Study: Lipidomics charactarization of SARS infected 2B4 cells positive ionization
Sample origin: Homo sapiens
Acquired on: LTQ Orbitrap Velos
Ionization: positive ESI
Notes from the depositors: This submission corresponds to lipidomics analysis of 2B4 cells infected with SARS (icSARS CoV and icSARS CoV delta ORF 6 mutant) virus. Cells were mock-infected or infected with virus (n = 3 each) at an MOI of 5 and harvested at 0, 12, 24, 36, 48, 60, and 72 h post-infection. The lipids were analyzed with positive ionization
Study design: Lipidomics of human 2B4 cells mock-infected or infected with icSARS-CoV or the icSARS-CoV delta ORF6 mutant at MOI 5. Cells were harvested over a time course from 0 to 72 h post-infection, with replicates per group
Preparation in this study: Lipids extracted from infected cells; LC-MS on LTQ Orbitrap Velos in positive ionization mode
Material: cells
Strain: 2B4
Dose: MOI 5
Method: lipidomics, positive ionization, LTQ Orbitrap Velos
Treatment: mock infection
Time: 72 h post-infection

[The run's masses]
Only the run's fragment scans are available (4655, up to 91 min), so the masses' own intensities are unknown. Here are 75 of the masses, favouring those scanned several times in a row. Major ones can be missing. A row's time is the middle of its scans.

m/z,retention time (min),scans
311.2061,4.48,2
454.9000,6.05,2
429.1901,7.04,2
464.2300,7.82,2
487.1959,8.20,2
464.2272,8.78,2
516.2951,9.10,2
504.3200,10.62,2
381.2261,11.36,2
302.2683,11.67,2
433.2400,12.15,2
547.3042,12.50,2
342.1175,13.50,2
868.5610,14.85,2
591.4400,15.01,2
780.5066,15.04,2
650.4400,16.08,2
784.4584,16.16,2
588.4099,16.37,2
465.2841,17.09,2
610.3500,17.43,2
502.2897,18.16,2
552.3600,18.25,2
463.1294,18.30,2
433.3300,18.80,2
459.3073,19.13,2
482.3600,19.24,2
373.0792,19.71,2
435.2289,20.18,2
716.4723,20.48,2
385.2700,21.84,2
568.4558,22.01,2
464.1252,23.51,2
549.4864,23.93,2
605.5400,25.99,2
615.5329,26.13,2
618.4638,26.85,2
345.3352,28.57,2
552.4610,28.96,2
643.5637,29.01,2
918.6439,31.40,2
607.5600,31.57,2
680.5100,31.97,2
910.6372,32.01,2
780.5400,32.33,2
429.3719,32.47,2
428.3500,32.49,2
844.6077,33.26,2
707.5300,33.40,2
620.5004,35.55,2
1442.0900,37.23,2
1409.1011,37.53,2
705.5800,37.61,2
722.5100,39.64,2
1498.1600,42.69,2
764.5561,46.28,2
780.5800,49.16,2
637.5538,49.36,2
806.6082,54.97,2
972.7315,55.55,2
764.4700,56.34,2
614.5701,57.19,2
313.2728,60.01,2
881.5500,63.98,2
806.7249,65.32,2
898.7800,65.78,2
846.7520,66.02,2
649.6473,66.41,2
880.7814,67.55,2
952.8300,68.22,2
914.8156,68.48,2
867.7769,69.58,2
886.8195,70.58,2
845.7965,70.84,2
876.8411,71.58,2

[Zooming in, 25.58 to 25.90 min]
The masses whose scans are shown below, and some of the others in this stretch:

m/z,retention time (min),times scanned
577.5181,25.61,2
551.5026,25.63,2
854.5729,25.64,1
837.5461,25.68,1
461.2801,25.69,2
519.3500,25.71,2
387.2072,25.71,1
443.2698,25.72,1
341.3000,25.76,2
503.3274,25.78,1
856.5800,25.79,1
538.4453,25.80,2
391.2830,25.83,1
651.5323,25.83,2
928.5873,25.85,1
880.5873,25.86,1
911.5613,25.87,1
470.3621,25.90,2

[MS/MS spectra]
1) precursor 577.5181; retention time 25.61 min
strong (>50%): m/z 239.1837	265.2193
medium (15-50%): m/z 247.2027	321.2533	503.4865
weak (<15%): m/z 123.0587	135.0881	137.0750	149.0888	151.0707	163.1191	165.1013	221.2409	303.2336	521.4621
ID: Ion formula C37H69O4+; adduct and structure open. A better scan would help confirm this. Some main peaks are unassigned, so the spectrum may be mixed.

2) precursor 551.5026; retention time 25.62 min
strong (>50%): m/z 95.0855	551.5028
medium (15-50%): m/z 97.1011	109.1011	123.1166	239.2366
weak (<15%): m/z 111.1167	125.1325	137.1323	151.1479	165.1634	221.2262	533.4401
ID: Assigned product ions: 239.2366 C16H31O+, 137.1323 C10H17+, 123.1166 C9H15+, 109.1011 C8H13+, 97.1011 C7H13+, 95.0855 C7H11+. Ion formula C35H67O4+; adduct and structure open. Estimated probability 1.00. Class: Glycerolipids.

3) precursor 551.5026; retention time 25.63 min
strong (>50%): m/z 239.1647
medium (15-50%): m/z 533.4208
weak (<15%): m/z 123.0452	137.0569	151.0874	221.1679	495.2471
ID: Ion formula C35H67O4+; adduct and structure open. Estimated probability 0.98. Class: Glycerolipids. A better scan would help confirm this.

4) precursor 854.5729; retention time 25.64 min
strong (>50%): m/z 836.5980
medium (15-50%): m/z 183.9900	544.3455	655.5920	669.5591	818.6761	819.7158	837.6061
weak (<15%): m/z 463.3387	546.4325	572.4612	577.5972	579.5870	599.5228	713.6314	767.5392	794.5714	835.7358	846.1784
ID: Tentative composition C43H85NO13P+. A better scan would help confirm this. Some main peaks are unassigned, so the spectrum may be mixed.

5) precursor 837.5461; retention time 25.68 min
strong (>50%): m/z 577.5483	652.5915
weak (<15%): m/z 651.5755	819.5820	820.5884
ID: Tentative composition C43H82O13P+. This ion alone may not settle the call. Estimated probability 0.66.

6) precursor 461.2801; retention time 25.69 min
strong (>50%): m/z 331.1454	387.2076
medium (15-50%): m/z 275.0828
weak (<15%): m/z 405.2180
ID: Tentative formulas, best first: C27H42O4P+ 0.50; C29H37N2O3+ 0.28. The first would be C27H41O4P as [M+H]+. If C27H42O4P+: peaks explained: 405.2180 C23H34O4P+, 387.2076 C23H32O3P+, 331.1454 C19H24O3P+, 275.0828 C15H16O3P+. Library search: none.

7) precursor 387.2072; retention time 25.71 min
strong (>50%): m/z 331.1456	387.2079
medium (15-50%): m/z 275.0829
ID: Neutral losses: C4H8 to 331.1456. Tentative composition C24H32ClO2+. A better scan would help confirm this. Estimated probability 0.73.
Structure candidates for C24H31ClO2 [M+H]+, most likely first:
  CC(C)(C)C1=CC(=C2C=C(C(C)(C)C)C(=O)C(C(C)(C)C)=C2)C=C(Cl)C1=O: 0.31
  not listed: 0.69

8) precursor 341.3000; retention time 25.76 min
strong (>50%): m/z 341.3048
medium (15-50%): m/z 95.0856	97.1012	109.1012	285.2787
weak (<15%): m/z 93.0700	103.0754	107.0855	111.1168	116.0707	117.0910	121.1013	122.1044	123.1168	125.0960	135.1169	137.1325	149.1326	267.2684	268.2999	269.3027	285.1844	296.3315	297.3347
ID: By mass alone: 123.1168 C9H15+, 111.1168 C8H15+, 109.1012 C8H13+, 97.1012 C7H13+, 95.0856 C7H11+. Formula: undetermined. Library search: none.

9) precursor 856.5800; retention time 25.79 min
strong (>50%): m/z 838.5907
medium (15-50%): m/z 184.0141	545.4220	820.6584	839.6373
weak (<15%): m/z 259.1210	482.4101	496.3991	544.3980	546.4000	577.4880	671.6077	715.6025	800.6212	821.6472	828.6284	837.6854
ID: Tentative composition C43H85NO13P+. What was isolated is the M+2 isotope of that ion.

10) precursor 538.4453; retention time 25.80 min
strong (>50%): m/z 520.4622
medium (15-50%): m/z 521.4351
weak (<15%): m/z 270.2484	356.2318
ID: Tentative composition C32H60NO5+. A better scan would help confirm this. Some main peaks are unassigned, so the spectrum may be mixed.

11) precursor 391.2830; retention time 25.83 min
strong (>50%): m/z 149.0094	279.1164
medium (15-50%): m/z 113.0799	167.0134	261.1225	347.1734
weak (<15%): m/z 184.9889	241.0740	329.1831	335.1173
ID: Tentative composition C24H39O4+. A better scan would help confirm this. Some main peaks are unassigned, so the spectrum may be mixed.

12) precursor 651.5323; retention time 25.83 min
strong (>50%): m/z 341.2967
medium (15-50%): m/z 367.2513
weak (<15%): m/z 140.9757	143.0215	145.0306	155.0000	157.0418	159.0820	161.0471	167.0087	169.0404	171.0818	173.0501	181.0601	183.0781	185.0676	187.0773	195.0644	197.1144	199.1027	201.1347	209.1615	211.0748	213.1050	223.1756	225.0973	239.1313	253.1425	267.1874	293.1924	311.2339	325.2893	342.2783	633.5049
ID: Ion formula C43H71O4+; adduct and structure open. A better scan would help confirm this. Some main peaks are unassigned, so the spectrum may be mixed.

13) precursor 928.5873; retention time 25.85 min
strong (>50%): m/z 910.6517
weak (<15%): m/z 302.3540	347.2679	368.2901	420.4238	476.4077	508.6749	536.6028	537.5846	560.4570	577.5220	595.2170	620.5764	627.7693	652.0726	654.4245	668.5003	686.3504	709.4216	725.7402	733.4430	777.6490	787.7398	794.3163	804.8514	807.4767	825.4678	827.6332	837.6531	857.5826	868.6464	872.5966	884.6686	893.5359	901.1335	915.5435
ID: Tentative composition C49H87NO13P+. A better scan would help confirm this. Some main peaks are unassigned, so the spectrum may be mixed.

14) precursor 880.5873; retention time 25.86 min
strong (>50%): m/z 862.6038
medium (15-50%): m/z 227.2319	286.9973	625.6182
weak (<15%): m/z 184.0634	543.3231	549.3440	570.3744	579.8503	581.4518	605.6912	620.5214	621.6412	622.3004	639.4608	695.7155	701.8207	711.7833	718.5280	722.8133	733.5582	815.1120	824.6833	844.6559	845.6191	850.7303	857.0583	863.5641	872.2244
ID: Neutral losses: NH3 to 863.5641. Tentative composition C45H87NO13P+. A better scan would help confirm this. Some main peaks are unassigned, so the spectrum may be mixed.

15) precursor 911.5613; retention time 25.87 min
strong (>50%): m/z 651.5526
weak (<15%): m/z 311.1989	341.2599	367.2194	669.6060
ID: Tentatively the lipid PI 40:6 (C49H83O13P, [M+H]+). A better scan would help confirm this. Estimated probability 0.67.

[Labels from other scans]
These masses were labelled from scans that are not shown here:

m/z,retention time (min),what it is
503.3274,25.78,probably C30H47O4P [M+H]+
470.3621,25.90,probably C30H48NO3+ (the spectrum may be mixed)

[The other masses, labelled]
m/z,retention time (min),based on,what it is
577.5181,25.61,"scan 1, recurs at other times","probably C37H69O4+ (the spectrum may be mixed) (perhaps background, or a peak's tail)"
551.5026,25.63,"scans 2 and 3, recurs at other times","C35H67O4+ (perhaps background, or a peak's tail)"
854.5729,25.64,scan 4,tentatively C43H85NO13P+ (the spectrum may be mixed)
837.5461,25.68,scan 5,tentatively C43H82O13P+
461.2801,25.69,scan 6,not assigned
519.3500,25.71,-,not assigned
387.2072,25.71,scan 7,tentatively C24H32ClO2+
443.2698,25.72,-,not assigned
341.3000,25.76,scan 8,not assigned
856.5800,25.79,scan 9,perhaps an isotope peak of C43H85NO13P+
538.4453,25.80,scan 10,tentatively C32H60NO5+ (the spectrum may be mixed)
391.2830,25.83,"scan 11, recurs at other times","tentatively C24H39O4+ (the spectrum may be mixed) (perhaps background, or a peak's tail)"
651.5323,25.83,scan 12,probably C43H71O4+ (the spectrum may be mixed)
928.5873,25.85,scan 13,tentatively C49H87NO13P+ (the spectrum may be mixed)
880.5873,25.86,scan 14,tentatively C45H87NO13P+ (the spectrum may be mixed)
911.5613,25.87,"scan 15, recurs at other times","tentatively PI 40:6, C49H83O13P [M+H]+ (perhaps background, or a peak's tail)"